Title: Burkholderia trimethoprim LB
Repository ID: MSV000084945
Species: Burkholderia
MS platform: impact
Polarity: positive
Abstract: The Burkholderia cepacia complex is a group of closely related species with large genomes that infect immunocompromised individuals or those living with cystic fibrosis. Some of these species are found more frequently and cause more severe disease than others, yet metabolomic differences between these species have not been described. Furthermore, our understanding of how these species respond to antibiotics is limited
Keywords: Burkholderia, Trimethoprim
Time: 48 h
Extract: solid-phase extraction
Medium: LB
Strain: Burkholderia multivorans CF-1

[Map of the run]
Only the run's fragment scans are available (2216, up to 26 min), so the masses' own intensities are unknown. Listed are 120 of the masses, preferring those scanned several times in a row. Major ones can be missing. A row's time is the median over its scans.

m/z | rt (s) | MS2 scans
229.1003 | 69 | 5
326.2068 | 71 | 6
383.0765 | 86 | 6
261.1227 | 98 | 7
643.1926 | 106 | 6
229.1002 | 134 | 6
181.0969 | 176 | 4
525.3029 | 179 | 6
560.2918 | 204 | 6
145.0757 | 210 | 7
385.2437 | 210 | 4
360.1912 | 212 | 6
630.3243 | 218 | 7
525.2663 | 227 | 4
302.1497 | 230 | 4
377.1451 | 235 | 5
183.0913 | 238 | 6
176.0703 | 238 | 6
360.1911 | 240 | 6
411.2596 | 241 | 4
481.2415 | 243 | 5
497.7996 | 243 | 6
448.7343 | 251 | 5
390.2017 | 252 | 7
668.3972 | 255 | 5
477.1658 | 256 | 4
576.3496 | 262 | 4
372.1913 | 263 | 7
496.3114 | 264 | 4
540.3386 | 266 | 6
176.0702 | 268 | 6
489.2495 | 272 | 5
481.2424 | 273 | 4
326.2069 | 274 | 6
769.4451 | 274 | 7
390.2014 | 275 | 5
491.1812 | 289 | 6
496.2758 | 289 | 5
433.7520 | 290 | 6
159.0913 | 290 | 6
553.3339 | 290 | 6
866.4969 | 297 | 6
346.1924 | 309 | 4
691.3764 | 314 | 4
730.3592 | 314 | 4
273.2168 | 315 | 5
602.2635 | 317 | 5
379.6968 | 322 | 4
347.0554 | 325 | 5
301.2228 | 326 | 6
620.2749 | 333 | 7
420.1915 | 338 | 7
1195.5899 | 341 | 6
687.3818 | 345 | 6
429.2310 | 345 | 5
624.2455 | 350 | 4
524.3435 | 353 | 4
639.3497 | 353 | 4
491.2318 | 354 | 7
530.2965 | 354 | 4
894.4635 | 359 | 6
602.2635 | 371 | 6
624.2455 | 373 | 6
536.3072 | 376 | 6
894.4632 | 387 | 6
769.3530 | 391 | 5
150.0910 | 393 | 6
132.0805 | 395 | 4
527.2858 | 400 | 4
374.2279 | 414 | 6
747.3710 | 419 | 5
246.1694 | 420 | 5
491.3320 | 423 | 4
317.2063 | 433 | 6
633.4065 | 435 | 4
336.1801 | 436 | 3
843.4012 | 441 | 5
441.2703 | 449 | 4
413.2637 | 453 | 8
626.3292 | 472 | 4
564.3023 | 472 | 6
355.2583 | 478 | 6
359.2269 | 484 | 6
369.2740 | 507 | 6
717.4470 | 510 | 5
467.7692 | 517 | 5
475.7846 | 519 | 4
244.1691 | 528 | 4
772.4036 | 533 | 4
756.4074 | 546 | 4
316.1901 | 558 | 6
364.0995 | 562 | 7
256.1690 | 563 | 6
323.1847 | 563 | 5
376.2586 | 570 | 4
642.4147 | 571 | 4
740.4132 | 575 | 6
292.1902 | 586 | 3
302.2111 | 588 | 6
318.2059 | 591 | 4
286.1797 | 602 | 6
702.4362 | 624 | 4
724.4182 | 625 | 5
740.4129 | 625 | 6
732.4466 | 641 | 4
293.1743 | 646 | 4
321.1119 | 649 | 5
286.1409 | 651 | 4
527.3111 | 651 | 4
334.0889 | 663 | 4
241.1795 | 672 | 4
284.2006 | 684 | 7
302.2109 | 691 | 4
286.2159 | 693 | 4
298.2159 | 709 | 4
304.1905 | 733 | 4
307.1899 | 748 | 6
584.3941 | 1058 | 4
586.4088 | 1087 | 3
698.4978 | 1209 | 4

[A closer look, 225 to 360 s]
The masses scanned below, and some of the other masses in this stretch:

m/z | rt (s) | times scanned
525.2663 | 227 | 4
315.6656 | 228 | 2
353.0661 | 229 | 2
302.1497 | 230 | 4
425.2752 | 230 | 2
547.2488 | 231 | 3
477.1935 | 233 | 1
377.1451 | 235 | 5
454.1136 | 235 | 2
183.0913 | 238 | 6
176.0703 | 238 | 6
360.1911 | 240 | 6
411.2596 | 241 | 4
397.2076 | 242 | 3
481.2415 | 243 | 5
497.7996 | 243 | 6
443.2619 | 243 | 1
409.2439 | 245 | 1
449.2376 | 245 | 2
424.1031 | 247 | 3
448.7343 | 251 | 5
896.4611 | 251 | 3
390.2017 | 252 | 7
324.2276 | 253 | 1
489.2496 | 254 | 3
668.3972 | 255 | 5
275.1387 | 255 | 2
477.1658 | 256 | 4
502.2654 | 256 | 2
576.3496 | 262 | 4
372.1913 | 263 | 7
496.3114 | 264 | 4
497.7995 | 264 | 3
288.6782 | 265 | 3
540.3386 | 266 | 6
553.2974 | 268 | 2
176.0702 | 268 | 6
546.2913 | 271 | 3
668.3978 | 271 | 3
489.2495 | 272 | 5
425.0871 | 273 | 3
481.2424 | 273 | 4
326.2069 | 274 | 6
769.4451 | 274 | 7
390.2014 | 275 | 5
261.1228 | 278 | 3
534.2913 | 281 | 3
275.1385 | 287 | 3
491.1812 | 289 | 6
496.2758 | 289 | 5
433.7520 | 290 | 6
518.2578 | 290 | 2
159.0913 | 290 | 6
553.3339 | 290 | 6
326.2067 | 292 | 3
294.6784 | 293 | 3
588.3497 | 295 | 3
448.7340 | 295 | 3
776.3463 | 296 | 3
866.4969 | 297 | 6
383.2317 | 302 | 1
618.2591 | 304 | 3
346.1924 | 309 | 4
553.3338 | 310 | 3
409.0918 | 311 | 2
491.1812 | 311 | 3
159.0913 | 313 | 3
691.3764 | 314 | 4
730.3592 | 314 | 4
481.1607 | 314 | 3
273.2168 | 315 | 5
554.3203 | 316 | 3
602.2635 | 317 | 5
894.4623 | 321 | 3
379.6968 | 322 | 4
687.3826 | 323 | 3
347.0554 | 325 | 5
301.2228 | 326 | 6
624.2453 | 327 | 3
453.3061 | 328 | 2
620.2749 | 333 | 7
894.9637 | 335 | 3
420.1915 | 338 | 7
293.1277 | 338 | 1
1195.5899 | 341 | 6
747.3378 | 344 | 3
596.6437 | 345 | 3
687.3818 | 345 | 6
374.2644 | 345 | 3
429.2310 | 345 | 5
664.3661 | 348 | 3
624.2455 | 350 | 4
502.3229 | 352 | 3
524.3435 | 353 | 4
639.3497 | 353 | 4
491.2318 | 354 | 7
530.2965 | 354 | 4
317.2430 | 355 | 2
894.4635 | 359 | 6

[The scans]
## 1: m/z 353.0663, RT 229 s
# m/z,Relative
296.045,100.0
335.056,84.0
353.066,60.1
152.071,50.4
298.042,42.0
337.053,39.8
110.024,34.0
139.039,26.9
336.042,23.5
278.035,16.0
Tentative composition C13H19Cl2N2O5+.
Peak formulas, by exact mass:
m/z 110.024 C5H4NO2+
m/z 139.039 C7H7O3+
m/z 152.071 C8H10NO2+
m/z 278.035 C11H14Cl2NO3+ (C2H5NO2 lost)
m/z 296.045 C11H16Cl2NO4+ (C2H3NO lost)
m/z 335.056 C13H17Cl2N2O4+ (H2O lost)
m/z 353.066 C13H19Cl2N2O5+ precursor
Structure candidates for C13H18Cl2N2O5 [M+H]+, most likely first:
CC1(C(Cl)Cl)OC(=O)C2=C(O)CC(O)CC2C1NC(=O)CN (in silico): 0.22
none of these: 0.78

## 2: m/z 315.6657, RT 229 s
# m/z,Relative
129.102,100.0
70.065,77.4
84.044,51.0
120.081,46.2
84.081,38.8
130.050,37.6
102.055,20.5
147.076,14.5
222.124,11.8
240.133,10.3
Small ions: 102.055 C4H8NO2+, 84.081 C5H10N+, 84.044 C4H6NO+, 70.065 C4H8N+. Commonly read as 84.081 (lysine or pipecolate immonium), 84.044 (glutamate or glutamine fragment), 70.065 (proline immonium), though other structures fit. No formula scored well. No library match.

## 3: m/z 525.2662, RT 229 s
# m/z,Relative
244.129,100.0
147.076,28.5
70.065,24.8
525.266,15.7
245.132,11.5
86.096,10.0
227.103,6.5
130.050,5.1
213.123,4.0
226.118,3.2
Ion formula C23H37N6O8+; adduct and structure open. Class: Polypeptides.
Peak formulas, by exact mass:
m/z 70.065 C4H8N+
m/z 86.096 C5H12N+
m/z 130.050 C5H8NO3+
m/z 147.076 C5H11N2O3+
m/z 213.123 C10H17N2O3+
m/z 227.103 C10H15N2O4+
m/z 244.129 C10H18N3O4+
m/z 525.266 C23H37N6O8+ precursor

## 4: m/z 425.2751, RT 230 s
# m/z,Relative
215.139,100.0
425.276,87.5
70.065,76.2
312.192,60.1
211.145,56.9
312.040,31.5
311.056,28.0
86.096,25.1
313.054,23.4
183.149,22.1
Likely formula C21H36N4O5 ([M+H]+, ion C21H37N4O5+).
Peak formulas, by exact mass:
m/z 70.065 C4H8N+
m/z 86.096 C5H12N+
m/z 183.149 C10H19N2O+
m/z 211.145 C11H19N2O2+
m/z 215.139 C10H19N2O3+
m/z 312.192 C15H26N3O4+
m/z 425.276 C21H37N4O5+ precursor
Structure candidates for C21H36N4O5 [M+H]+, most likely first:
CCC(C)C(N)C(=O)N1CCCC1C(=O)N1CCCC1C(=O)NC(C(=O)O)C(C)C (in silico): 0.07
CC(C)CC(N)C(=O)N1CCCC1C(=O)N1CCCC1C(=O)NC(C(=O)O)C(C)C (in silico): 0.06
none of these: 0.87

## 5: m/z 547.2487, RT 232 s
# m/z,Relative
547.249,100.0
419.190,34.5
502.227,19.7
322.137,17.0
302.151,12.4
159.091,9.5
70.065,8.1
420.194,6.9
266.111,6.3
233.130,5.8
Tentative composition C25H35N6O8+. A better scan would help confirm this.
Peak formulas, by exact mass:
m/z 70.065 C4H8N+
m/z 159.091 C10H11N2+
m/z 302.151 C16H20N3O3+
m/z 547.249 C25H35N6O8+ precursor
Structure candidates for C25H34N6O8 [M+H]+, most likely first:
CC(C)C(NC(=O)C(CCC(N)=O)NC(=O)C(CC(=O)O)NC(=O)C(N)Cc1c[nH]c2ccccc12)C(=O)O (in silico): 0.12
none of these: 0.88

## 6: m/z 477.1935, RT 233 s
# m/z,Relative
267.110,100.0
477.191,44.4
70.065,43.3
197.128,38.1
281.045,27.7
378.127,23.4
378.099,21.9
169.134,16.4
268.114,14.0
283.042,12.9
Likely formula C20H30N4O8 ([M+Na]+, ion C20H30N4NaO8+). Another ion of the same compound would help confirm this.
Peak formulas, by exact mass:
m/z 70.065 C4H8N+
m/z 169.134 C9H17N2O+
m/z 197.128 C10H17N2O2+
m/z 267.110 C14H16N2NaO2+
m/z 283.042 C10H12NaO8+
m/z 378.127 C15H21N3NaO7+ (C5H9NO lost)
m/z 477.191 C20H30N4NaO8+ precursor

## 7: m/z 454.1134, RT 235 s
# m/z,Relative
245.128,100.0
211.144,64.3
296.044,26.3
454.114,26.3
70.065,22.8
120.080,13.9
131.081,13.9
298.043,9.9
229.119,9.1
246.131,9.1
Small ions: 131.081 C5H11N2O2+, 120.080 C8H10N+, 70.065 C4H8N+. Commonly read as 70.065 (proline immonium), though other structures fit. Candidate ion formulas, none certain: C21H22ClN3NaO5+ 0.13. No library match.

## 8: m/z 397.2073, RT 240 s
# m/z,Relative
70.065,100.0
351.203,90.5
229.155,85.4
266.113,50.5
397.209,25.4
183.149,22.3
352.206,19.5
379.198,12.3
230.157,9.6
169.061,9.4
Likely formula C18H28N4O6 ([M+H]+, ion C18H29N4O6+).
Peak formulas, by exact mass:
m/z 70.065 C4H8N+
m/z 169.061 C7H9N2O3+
m/z 183.149 C10H19N2O+
m/z 229.155 C11H21N2O3+
m/z 266.113 C12H16N3O4+
m/z 351.203 C17H27N4O4+ (CH2O2 lost)
m/z 379.198 C18H27N4O5+ (H2O lost)
m/z 397.209 C18H29N4O6+ precursor
Structure candidates for C18H28N4O6 [M+H]+, most likely first:
CCC(C)C(NC(=O)C1CCCN1C(=O)CNC(=O)C1CCC(=O)N1)C(=O)O (in silico): 0.11
CC(C)CC(NC(=O)C1CCCN1C(=O)CNC(=O)C1CCC(=O)N1)C(=O)O (in silico): 0.03
none of these: 0.86

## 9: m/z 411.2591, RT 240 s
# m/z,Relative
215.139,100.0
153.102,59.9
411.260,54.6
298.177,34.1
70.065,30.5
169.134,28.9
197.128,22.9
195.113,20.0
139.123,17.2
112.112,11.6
Likely formula C20H34N4O5 ([M+H]+, ion C20H35N4O5+). Class: Polypeptides.
Peak formulas, by exact mass:
m/z 70.065 C4H8N+
m/z 112.112 C7H14N+
m/z 139.123 C8H15N2+
m/z 153.102 C8H13N2O+
m/z 169.134 C9H17N2O+
m/z 195.113 C10H15N2O2+
m/z 197.128 C10H17N2O2+
m/z 215.139 C10H19N2O3+
m/z 411.260 C20H35N4O5+ precursor

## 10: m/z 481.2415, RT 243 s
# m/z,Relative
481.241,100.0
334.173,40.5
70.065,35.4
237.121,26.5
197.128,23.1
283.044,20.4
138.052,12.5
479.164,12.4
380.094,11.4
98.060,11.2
Likely formula C24H34N4O5 ([M+Na]+, ion C24H34N4NaO5+). Class: Polypeptides.
Peak formulas, by exact mass:
m/z 70.065 C4H8N+
m/z 98.060 C5H8NO+
m/z 138.052 C5H9NNaO2+
m/z 197.128 C10H17N2O2+
m/z 237.121 C10H18N2NaO3+
m/z 283.044 C11H8N4NaO4+
m/z 334.173 C15H25N3NaO4+
m/z 481.241 C24H34N4NaO5+ precursor
Structure candidates for C24H34N4O5 [M+Na]+, most likely first:
CC(C)C(N)C(=O)N1CCCC1C(=O)N1CCCC1C(=O)NC(Cc1ccccc1)C(=O)O (in silico): 0.22
none of these: 0.78

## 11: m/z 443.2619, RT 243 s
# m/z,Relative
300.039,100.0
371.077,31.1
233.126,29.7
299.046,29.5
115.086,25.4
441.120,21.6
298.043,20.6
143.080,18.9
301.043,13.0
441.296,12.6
Ion formula C22H36N4NaO4+; adduct and structure open. A better scan would help confirm this. Much of the strong signal is not assigned to this ion.

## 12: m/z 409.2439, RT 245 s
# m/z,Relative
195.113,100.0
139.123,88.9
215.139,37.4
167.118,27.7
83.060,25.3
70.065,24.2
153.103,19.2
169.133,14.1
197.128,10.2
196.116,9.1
Likely formula C20H32N4O5 ([M+H]+, ion C20H33N4O5+). Class: Carboxylic acids and derivatives.
Peak formulas, by exact mass:
m/z 70.065 C4H8N+
m/z 83.060 C4H7N2+
m/z 139.123 C8H15N2+
m/z 153.103 C8H13N2O+
m/z 167.118 C9H15N2O+
m/z 169.133 C9H17N2O+
m/z 195.113 C10H15N2O2+
m/z 197.128 C10H17N2O2+
m/z 215.139 C10H19N2O3+
Structure candidates for C20H32N4O5 [M+H]+, most likely first:
CC(C)C(NC(=O)C1CCCN1C(=O)C1CCCN1C(=O)C1CCCN1)C(=O)O (in silico): 0.07
CC(C)C(NC(=O)C1CCCN1C(=O)C1CCCN1)C(=O)N1CCCC1C(=O)O (in silico): 0.05
none of these: 0.88

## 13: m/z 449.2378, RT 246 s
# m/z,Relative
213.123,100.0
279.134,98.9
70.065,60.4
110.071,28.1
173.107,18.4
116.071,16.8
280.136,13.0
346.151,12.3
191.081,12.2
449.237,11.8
Small ions: 173.107 C11H13N2+, 116.071 C5H10NO2+, 110.071 C5H8N3+, 70.065 C4H8N+. Commonly read as 110.071 (histidine immonium), 70.065 (proline immonium), though other structures fit. No formula scored well. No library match.

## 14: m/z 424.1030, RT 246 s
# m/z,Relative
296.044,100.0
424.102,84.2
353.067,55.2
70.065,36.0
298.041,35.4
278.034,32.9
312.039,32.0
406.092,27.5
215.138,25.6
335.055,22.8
Small ions: 70.065 C4H8N+. Commonly read as 70.065 (proline immonium), though other structures fit. Candidate ion formulas, none certain: C20H20ClN3NaO4+ 0.10. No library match.

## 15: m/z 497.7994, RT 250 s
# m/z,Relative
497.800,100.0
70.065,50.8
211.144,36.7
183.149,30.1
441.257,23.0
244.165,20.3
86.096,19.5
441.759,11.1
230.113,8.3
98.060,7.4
Small ions: 98.060 C5H8NO+, 86.096 C5H12N+, 70.065 C4H8N+. Commonly read as 86.096 (leucine or isoleucine immonium), 70.065 (proline immonium), though other structures fit. No formula scored well. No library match.

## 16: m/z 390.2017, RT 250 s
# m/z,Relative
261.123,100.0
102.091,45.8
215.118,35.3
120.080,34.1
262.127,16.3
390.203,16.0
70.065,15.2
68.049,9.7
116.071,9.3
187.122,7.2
Likely formula C20H27N3O5 ([M+H]+, ion C20H28N3O5+). Class: Carboxylic acids and derivatives.
Peak formulas, by exact mass:
m/z 68.049 C4H6N+
m/z 70.065 C4H8N+
m/z 102.091 C5H12NO+
m/z 116.071 C5H10NO2+
m/z 120.080 C8H10N+
m/z 187.122 C12H15N2+
m/z 215.118 C13H15N2O+
m/z 261.123 C14H17N2O3+
m/z 390.203 C20H28N3O5+ precursor
Structure candidates for C20H27N3O5 [M+H]+, most likely first:
CC(CO)CC(N)C(=O)N1C=CCC1C(=O)NC(Cc1ccccc1)C(=O)O (in silico): 0.11
none of these: 0.89

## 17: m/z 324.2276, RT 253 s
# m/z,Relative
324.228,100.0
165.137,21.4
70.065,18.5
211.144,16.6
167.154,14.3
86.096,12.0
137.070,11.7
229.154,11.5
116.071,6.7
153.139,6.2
Ion formula C17H30N3O3+; adduct and structure open.
Peak formulas, by exact mass:
m/z 70.065 C4H8N+
m/z 86.096 C5H12N+
m/z 116.071 C5H10NO2+
m/z 137.070 C7H9N2O+
m/z 153.139 C9H17N2+
m/z 167.154 C10H19N2+
m/z 211.144 C11H19N2O2+
m/z 229.154 C11H21N2O3+ (C6H9N lost)
m/z 324.228 C17H30N3O3+ precursor

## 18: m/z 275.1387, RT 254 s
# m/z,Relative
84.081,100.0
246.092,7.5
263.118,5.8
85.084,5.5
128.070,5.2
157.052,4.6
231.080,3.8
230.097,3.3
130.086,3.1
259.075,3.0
Tentative composition C15H19N2O3+.
Peak formulas, by exact mass:
m/z 84.081 C5H10N+
m/z 128.070 C6H10NO2+

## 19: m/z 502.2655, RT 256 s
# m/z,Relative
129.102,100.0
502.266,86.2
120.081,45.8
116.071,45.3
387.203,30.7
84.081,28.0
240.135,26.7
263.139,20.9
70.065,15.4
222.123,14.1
Likely formula C25H35N5O6 ([M+H]+, ion C25H36N5O6+).
Peak formulas, by exact mass:
m/z 70.065 C4H8N+
m/z 84.081 C5H10N+
m/z 116.071 C5H10NO2+
m/z 120.081 C8H10N+
m/z 129.102 C6H13N2O+
m/z 222.123 C11H16N3O2+
m/z 263.139 C14H19N2O3+
m/z 387.203 C20H27N4O4+
m/z 502.266 C25H36N5O6+ precursor
Structure candidates for C25H35N5O6 [M+H]+, most likely first:
NCCCCC(NC(=O)C1CCC(=O)N1)C(=O)NC(Cc1ccccc1)C(=O)N1CCCC1C(=O)O (in silico): 0.20
none of these: 0.80

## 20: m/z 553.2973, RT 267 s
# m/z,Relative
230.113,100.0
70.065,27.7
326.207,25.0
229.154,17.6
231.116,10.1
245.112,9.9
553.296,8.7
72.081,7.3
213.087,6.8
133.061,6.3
Likely formula C25H40N6O8 ([M+H]+, ion C25H41N6O8+).
Peak formulas, by exact mass:
m/z 70.065 C4H8N+
m/z 72.081 C4H10N+
m/z 133.061 C4H9N2O3+
m/z 213.087 C9H13N2O4+
m/z 229.154 C11H21N2O3+
m/z 230.113 C9H16N3O4+
m/z 326.207 C16H28N3O4+
m/z 553.296 C25H41N6O8+ precursor
Structure candidates for C25H40N6O8 [M+H]+, most likely first:
CCC(C)C(NC(=O)C1CCC(=O)N1)C(=O)NC(C(=O)N1CCCC1C(=O)NC(CC(N)=O)C(=O)O)C(C)C (in silico): 0.16
CC(C)CC(NC(=O)C1CCC(=O)N1)C(=O)NC(C(=O)N1CCCC1C(=O)NC(CC(N)=O)C(=O)O)C(C)C (in silico): 0.03
none of these: 0.81

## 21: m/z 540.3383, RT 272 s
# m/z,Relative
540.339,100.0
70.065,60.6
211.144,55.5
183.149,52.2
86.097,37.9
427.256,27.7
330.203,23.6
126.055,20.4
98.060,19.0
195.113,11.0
Likely formula C26H45N5O7 ([M+H]+, ion C26H46N5O7+).
Peak formulas, by exact mass:
m/z 70.065 C4H8N+
m/z 86.097 C5H12N+
m/z 98.060 C5H8NO+
m/z 126.055 C6H8NO2+
m/z 183.149 C10H19N2O+
m/z 195.113 C10H15N2O2+
m/z 211.144 C11H19N2O2+
m/z 330.203 C15H28N3O5+
m/z 540.339 C26H46N5O7+ precursor
Structure candidates for C26H45N5O7 [M+H]+, most likely first:
CCC(C)C(N)C(=O)N1CCCC1C(=O)N1CCCC1C(=O)NC(CC(C)C)C(=O)NC(C(=O)O)C(C)O: 0.46
CCC(C)C(N)C(=O)N1CCCC1C(=O)N1CCCC1C(=O)NC(C(=O)NC(C(=O)O)C(C)O)C(C)CC (in silico): 0.04
CC(C)CC(N)C(=O)N1CCCC1C(=O)N1CCCC1C(=O)NC(CC(C)C)C(=O)NC(C(=O)O)C(C)O (in silico): 0.03
none of these: 0.47

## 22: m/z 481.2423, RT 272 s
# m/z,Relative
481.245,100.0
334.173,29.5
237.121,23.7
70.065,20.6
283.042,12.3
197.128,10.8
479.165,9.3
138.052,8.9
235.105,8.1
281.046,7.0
Likely formula C24H34N4O5 ([M+Na]+, ion C24H34N4NaO5+). Class: Polypeptides.
Peak formulas, by exact mass:
m/z 70.065 C4H8N+
m/z 138.052 C5H9NNaO2+
m/z 197.128 C10H17N2O2+
m/z 235.105 C10H16N2NaO3+
m/z 237.121 C10H18N2NaO3+
m/z 334.173 C15H25N3NaO4+
m/z 481.245 C24H34N4NaO5+ precursor
Structure candidates for C24H34N4O5 [M+Na]+, most likely first:
CC(C)C(N)C(=O)N1CCCC1C(=O)N1CCCC1C(=O)NC(Cc1ccccc1)C(=O)O (in silico): 0.22
none of these: 0.78

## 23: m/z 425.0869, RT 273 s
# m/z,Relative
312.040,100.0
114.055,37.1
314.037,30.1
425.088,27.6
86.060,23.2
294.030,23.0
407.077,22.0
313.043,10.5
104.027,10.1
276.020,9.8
Ion formula C16H23Cl2N2O7+; adduct and structure open.
Peak formulas, by exact mass:
m/z 86.060 C4H8NO+
m/z 104.027 C4H7ClN+
m/z 114.055 C5H8NO2+
m/z 294.030 C11H14Cl2NO4+
m/z 312.040 C11H16Cl2NO5+
m/z 407.077 C16H21Cl2N2O6+ (H2O lost)
m/z 425.088 C16H23Cl2N2O7+ precursor

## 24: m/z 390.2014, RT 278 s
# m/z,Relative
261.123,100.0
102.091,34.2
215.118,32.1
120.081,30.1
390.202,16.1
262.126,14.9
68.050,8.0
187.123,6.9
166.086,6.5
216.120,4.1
Likely formula C20H27N3O5 ([M+H]+, ion C20H28N3O5+).
Peak formulas, by exact mass:
m/z 68.050 C4H6N+
m/z 102.091 C5H12NO+
m/z 120.081 C8H10N+
m/z 166.086 C9H12NO2+
m/z 187.123 C12H15N2+
m/z 215.118 C13H15N2O+
m/z 261.123 C14H17N2O3+
m/z 390.202 C20H28N3O5+ precursor
Structure candidates for C20H27N3O5 [M+H]+, most likely first:
CC(CO)CC(N)C(=O)N1C=CCC1C(=O)NC(Cc1ccccc1)C(=O)O (in silico): 0.11
none of these: 0.89

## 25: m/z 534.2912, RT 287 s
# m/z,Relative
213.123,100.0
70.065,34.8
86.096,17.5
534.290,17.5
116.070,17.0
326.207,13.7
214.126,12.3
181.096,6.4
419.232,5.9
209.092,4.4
Likely formula C26H39N5O7 ([M+H]+, ion C26H40N5O7+).
Peak formulas, by exact mass:
m/z 70.065 C4H8N+
m/z 86.096 C5H12N+
m/z 116.070 C5H10NO2+
m/z 209.092 C10H13N2O3+
m/z 213.123 C10H17N2O3+
m/z 326.207 C16H28N3O4+
m/z 534.290 C26H40N5O7+ precursor

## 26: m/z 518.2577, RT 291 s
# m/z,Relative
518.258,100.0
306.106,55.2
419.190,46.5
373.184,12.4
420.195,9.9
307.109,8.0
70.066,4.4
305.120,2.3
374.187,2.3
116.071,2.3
Likely formula C23H37N5O7 ([M+Na]+, ion C23H37N5NaO7+).
Peak formulas, by exact mass:
m/z 70.066 C4H8N+
m/z 116.071 C5H10NO2+
m/z 306.106 C12H17N3NaO5+
m/z 373.184 C17H26N4NaO4+
m/z 419.190 C18H28N4NaO6+ (C5H9NO lost)
m/z 518.258 C23H37N5NaO7+ precursor
Structure candidates for C23H37N5O7 [M+Na]+, most likely first:
CCC(C)C(NC(=O)C1CCCN1C(=O)CNC(=O)C1CCC(=O)N1)C(=O)NC(C(=O)O)C(C)C (in silico): 0.15
CC(C)CC(NC(=O)C1CCCN1C(=O)CNC(=O)C1CCC(=O)N1)C(=O)NC(C(=O)O)C(C)C (in silico): 0.07
none of these: 0.78

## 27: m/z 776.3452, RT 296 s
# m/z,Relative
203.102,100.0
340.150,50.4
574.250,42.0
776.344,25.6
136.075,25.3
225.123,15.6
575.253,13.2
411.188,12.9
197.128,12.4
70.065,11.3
Likely formula C35H49N7O13 ([M+H]+, ion C35H50N7O13+).
Peak formulas, by exact mass:
m/z 70.065 C4H8N+
m/z 136.075 C8H10NO+
m/z 197.128 C10H17N2O2+
m/z 203.102 C8H15N2O4+
m/z 225.123 C11H17N2O3+
m/z 340.150 C15H22N3O6+
m/z 411.188 C18H27N4O7+
m/z 776.344 C35H50N7O13+ precursor
Structure candidates for C35H49N7O13 [M+H]+, most likely first:
CC(C)CC(NC(=O)C1CCC(=O)N1)C(=O)NC(CC(=O)O)C(=O)NC(C)C(=O)NC(Cc1ccc(O)cc1)C(=O)N1CCCC1C(=O)NC(CO)C(=O)O (in silico): 0.15
none of these: 0.85

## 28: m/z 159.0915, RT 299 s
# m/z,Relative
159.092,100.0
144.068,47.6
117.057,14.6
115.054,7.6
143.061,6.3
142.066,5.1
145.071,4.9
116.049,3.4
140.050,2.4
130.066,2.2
Likely formula C10H10N2 ([M+H]+, ion C10H11N2+).
Peak formulas, by exact mass:
m/z 115.054 C9H7+ (CH4N2 lost)
m/z 116.049 C8H6N+ (C2H5N lost)
m/z 117.057 C8H7N+•
m/z 130.066 C9H8N+ (CH3N lost)
m/z 142.066 C10H8N+ (NH3 lost)
m/z 143.061 C9H7N2+ (CH4 lost)
m/z 144.068 C9H8N2+•
m/z 159.092 C10H11N2+ precursor

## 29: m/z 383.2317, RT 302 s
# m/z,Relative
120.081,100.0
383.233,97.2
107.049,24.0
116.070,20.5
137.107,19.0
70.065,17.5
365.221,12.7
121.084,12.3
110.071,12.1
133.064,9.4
Level 4: C23H30N2O3 | [M+H]+.
Peak formulas, by exact mass:
m/z 70.065 C4H8N+
m/z 107.049 C7H7O+
m/z 116.070 C5H10NO2+
m/z 120.081 C8H10N+
m/z 133.064 C9H9O+
m/z 137.107 C8H13N2+
m/z 365.221 C23H29N2O2+ (H2O lost)
m/z 383.233 C23H31N2O3+ precursor

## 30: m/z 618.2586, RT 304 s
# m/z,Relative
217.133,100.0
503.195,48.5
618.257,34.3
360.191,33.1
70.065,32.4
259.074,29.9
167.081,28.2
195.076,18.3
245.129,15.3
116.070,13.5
Likely formula C29H39N5O8S ([M+H]+, ion C29H40N5O8S+).
Peak formulas, by exact mass:
m/z 70.065 C4H8N+
m/z 116.070 C5H10NO2+
m/z 167.081 C8H11N2O2+
m/z 195.076 C9H11N2O3+
m/z 217.133 C13H17N2O+
m/z 245.129 C14H17N2O2+
m/z 503.195 C24H31N4O6S+
m/z 618.257 C29H40N5O8S+ precursor
Structure candidates for C29H39N5O8S [M+H]+, most likely first:
CS(=O)CCC(NC(=O)C1CCC(=O)N1)C(=O)N1CCCC1C(=O)NC(Cc1ccccc1)C(=O)N1CCCC1C(=O)O (in silico): 0.12
none of these: 0.88

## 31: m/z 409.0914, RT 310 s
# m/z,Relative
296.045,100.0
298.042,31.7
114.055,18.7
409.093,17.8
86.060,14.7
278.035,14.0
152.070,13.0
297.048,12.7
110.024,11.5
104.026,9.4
Likely formula C16H22Cl2N2O6 ([M+H]+, ion C16H23Cl2N2O6+).
Peak formulas, by exact mass:
m/z 86.060 C4H8NO+
m/z 104.026 C4H7ClN+
m/z 110.024 C5H4NO2+
m/z 114.055 C5H8NO2+
m/z 152.070 C8H10NO2+
m/z 278.035 C11H14Cl2NO3+
m/z 296.045 C11H16Cl2NO4+
m/z 409.093 C16H23Cl2N2O6+ precursor
Structure candidates for C16H22Cl2N2O6 [M+H]+, most likely first:
CC(=O)NC(C)C(=O)NC1C2CC(O)CC(O)=C2C(=O)OC1(C)C(Cl)Cl (in silico): 0.18
none of these: 0.82

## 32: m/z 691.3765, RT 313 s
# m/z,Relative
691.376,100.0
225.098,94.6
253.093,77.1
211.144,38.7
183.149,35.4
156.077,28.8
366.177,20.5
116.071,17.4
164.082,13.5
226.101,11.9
Likely formula C32H50N8O9 ([M+H]+, ion C32H51N8O9+). Class: Polypeptides.
Peak formulas, by exact mass:
m/z 116.071 C5H10NO2+
m/z 156.077 C6H10N3O2+
m/z 164.082 C8H10N3O+
m/z 183.149 C10H19N2O+
m/z 211.144 C11H19N2O2+
m/z 225.098 C9H13N4O3+
m/z 253.093 C10H13N4O4+
m/z 366.177 C16H24N5O5+
m/z 691.376 C32H51N8O9+ precursor

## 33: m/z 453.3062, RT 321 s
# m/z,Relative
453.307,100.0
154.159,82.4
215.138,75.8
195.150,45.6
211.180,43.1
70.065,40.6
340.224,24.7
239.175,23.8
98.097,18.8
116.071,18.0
Likely formula C23H40N4O5 ([M+H]+, ion C23H41N4O5+).
Peak formulas, by exact mass:
m/z 70.065 C4H8N+
m/z 98.097 C6H12N+
m/z 116.071 C5H10NO2+
m/z 154.159 C10H20N+
m/z 195.150 C11H19N2O+
m/z 211.180 C12H23N2O+
m/z 215.138 C10H19N2O3+
m/z 239.175 C13H23N2O2+
m/z 453.307 C23H41N4O5+ precursor

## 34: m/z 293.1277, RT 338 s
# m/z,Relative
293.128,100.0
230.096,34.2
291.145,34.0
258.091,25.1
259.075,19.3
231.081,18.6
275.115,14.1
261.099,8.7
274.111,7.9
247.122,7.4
Likely formula C18H16N2O2 ([M+H]+, ion C18H17N2O2+).

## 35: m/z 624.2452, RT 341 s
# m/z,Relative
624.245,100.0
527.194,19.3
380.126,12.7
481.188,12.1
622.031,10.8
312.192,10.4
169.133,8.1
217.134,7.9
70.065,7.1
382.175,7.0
Likely formula C29H39N5O7S ([M+Na]+, ion C29H39N5NaO7S+).
Peak formulas, by exact mass:
m/z 70.065 C4H8N+
m/z 169.133 C9H17N2O+
m/z 217.134 C13H17N2O+
m/z 312.192 C15H26N3O4+
m/z 624.245 C29H39N5NaO7S+ precursor
Structure candidates for C29H39N5O7S [M+Na]+, most likely first:
CSCCC(NC(=O)C1CCC(=O)N1)C(=O)N1CCCC1C(=O)NC(Cc1ccccc1)C(=O)N1CCCC1C(=O)O (in silico): 0.17
none of these: 0.83

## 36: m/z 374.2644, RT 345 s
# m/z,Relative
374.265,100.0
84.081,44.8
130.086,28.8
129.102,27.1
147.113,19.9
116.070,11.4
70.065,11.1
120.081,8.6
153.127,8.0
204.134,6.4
Likely formula C18H35N3O5 ([M+H]+, ion C18H36N3O5+).
Peak formulas, by exact mass:
m/z 70.065 C4H8N+
m/z 84.081 C5H10N+
m/z 116.070 C5H10NO2+
m/z 120.081 C8H10N+
m/z 129.102 C6H13N2O+
m/z 130.086 C6H12NO2+
m/z 147.113 C6H15N2O2+
m/z 153.127 C10H17O+
m/z 204.134 C8H18N3O3+
m/z 374.265 C18H36N3O5+ precursor
Structure candidates for C18H35N3O5 [M+H]+, most likely first:
CCCCCCCC(O)CC(=O)NCC(=O)NC(CCCCN)C(=O)O (in silico): 0.19
none of these: 0.81

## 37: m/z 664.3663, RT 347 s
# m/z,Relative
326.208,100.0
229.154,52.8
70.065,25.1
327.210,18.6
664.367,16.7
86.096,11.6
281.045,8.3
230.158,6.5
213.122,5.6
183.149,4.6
Likely formula C31H49N7O9 ([M+H]+, ion C31H50N7O9+).
Peak formulas, by exact mass:
m/z 70.065 C4H8N+
m/z 86.096 C5H12N+
m/z 183.149 C10H19N2O+
m/z 229.154 C11H21N2O3+
m/z 664.367 C31H50N7O9+ precursor

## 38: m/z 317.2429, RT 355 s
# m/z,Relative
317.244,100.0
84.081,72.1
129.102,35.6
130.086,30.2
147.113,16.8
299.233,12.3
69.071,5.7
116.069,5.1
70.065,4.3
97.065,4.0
Likely formula C16H32N2O4 ([M+H]+, ion C16H33N2O4+).
Peak formulas, by exact mass:
m/z 69.071 C5H9+
m/z 70.065 C4H8N+
m/z 84.081 C5H10N+
m/z 97.065 C6H9O+
m/z 129.102 C6H13N2O+
m/z 130.086 C6H12NO2+
m/z 147.113 C6H15N2O2+
m/z 299.233 C16H31N2O3+ (H2O lost)
m/z 317.244 C16H33N2O4+ precursor
Structure candidates for C16H32N2O4 [M+H]+, most likely first:
3-hydroxydecanoyl lysine, CCCCCCCC(O)CC(=O)NC(CCCCN)C(=O)O (in silico): 0.07
3-hydroxyundecanoyl ornithine, CCCCCCCCC(O)CC(=O)NC(CCCN)C(=O)O: 0.07
none of these: 0.86

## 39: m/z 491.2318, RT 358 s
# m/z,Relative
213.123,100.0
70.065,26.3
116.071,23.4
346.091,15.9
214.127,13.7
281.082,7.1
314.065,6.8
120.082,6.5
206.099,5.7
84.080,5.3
Likely formula C24H34N4O5S ([M+H]+, ion C24H35N4O5S+).
Peak formulas, by exact mass:
m/z 70.065 C4H8N+
m/z 84.080 C5H10N+
m/z 116.071 C5H10NO2+
m/z 120.082 C8H10N+
m/z 206.099 C12H16NS+
m/z 213.123 C10H17N2O3+
Structure candidates for C24H34N4O5S [M+H]+, most likely first:
CSCCC(N)C(=O)NC(Cc1ccccc1)C(=O)N1CCCC1C(=O)N1CCCC1C(=O)O (in silico): 0.21
none of these: 0.79

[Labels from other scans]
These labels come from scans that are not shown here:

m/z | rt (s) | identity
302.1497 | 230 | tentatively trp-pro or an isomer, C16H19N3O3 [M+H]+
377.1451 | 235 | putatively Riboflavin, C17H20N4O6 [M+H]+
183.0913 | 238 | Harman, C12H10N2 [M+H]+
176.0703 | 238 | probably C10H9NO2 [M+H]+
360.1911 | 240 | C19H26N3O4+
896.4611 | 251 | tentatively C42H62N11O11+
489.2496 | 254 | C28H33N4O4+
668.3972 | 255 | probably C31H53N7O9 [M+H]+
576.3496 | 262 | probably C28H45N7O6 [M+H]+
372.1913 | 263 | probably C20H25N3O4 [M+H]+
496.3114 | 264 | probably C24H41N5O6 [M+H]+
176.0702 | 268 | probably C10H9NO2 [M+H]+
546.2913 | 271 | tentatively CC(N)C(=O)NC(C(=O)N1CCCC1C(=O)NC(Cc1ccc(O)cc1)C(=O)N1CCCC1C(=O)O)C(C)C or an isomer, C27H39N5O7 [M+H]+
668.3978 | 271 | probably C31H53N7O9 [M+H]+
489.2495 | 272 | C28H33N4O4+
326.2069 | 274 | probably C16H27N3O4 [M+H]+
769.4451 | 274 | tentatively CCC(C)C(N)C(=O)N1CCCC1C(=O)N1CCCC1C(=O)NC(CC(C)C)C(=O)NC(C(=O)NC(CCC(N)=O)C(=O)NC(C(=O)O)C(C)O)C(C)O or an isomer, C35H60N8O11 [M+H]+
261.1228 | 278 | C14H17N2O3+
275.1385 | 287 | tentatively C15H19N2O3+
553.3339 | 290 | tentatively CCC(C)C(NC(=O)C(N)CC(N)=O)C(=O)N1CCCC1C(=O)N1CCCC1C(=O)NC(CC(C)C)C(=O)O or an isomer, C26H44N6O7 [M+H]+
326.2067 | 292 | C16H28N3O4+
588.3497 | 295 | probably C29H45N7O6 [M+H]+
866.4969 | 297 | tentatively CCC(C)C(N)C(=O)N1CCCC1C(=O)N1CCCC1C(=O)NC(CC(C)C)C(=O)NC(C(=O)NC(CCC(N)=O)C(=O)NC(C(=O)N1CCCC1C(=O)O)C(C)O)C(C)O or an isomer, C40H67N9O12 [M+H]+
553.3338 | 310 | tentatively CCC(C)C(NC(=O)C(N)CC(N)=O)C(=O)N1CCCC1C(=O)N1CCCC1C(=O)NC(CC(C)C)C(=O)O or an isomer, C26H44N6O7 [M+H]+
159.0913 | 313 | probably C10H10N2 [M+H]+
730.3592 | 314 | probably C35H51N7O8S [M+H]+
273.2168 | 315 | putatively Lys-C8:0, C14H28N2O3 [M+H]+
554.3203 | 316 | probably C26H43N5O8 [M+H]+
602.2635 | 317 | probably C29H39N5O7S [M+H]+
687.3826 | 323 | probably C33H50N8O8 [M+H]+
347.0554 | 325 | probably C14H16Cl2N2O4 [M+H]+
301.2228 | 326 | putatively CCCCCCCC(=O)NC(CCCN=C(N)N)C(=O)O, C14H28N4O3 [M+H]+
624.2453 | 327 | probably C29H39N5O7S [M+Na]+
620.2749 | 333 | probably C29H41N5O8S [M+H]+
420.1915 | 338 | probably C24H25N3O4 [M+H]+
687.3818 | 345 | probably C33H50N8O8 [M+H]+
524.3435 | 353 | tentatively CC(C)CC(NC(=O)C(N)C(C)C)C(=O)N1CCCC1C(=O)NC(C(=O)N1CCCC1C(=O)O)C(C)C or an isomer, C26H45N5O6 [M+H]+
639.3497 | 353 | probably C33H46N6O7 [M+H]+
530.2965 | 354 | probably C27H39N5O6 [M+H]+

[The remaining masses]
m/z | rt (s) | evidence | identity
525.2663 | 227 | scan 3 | C23H37N6O8+
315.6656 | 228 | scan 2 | unassigned
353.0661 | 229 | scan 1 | tentatively C13H19Cl2N2O5+
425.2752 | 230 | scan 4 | probably C21H36N4O5 [M+H]+
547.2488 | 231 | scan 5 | tentatively C25H35N6O8+
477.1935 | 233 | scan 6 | probably C20H30N4O8 [M+Na]+
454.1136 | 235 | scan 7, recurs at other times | unassigned (perhaps background, or a peak's tail)
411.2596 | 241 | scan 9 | probably C20H34N4O5 [M+H]+
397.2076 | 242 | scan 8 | probably C18H28N4O6 [M+H]+
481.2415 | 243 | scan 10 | probably C24H34N4O5 [M+Na]+
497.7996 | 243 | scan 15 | unassigned
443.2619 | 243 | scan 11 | probably C22H36N4NaO4+ (the spectrum may be mixed)
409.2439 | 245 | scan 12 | probably C20H32N4O5 [M+H]+
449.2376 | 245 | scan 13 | unassigned
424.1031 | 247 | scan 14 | unassigned
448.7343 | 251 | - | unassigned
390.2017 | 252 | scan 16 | probably C20H27N3O5 [M+H]+
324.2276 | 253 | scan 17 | C17H30N3O3+
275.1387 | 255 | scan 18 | tentatively C15H19N2O3+
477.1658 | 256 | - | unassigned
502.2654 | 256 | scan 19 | probably C25H35N5O6 [M+H]+
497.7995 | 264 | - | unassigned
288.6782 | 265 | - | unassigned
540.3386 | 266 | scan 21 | probably C26H45N5O7 [M+H]+
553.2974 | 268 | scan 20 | probably C25H40N6O8 [M+H]+
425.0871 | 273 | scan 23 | C16H23Cl2N2O7+
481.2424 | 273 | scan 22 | probably C24H34N4O5 [M+Na]+
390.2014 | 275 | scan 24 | probably C20H27N3O5 [M+H]+
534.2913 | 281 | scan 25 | probably C26H39N5O7 [M+H]+
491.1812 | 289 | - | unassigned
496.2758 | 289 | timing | probably [M+H]+ of the molecule that gives 518.2578 (C23H37N5O7)
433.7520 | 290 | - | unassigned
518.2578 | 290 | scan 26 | probably C23H37N5O7 [M+Na]+
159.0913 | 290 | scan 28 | probably C10H10N2 [M+H]+
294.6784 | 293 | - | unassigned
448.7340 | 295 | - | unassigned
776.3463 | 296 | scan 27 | probably C35H49N7O13 [M+H]+
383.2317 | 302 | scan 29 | probably C23H30N2O3 [M+H]+
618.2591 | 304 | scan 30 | probably C29H39N5O8S [M+H]+
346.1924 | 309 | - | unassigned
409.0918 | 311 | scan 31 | probably C16H22Cl2N2O6 [M+H]+
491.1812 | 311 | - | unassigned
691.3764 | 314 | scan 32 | probably C32H50N8O9 [M+H]+
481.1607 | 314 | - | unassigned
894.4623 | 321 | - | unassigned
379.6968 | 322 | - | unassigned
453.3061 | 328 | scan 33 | probably C23H40N4O5 [M+H]+
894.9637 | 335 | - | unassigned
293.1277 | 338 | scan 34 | probably C18H16N2O2 [M+H]+
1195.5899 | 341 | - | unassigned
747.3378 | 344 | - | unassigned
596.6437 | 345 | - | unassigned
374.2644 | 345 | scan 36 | probably C18H35N3O5 [M+H]+
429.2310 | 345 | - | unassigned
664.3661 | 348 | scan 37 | probably C31H49N7O9 [M+H]+
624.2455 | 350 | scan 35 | probably C29H39N5O7S [M+Na]+
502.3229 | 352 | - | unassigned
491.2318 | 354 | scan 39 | probably C24H34N4O5S [M+H]+
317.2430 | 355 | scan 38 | probably C16H32N2O4 [M+H]+
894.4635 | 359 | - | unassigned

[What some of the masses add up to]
- At 290 s, 2 masses probably come from one molecule, C23H37N5O7: 518.2578 [M+Na]+ and 496.2758 [M+H]+.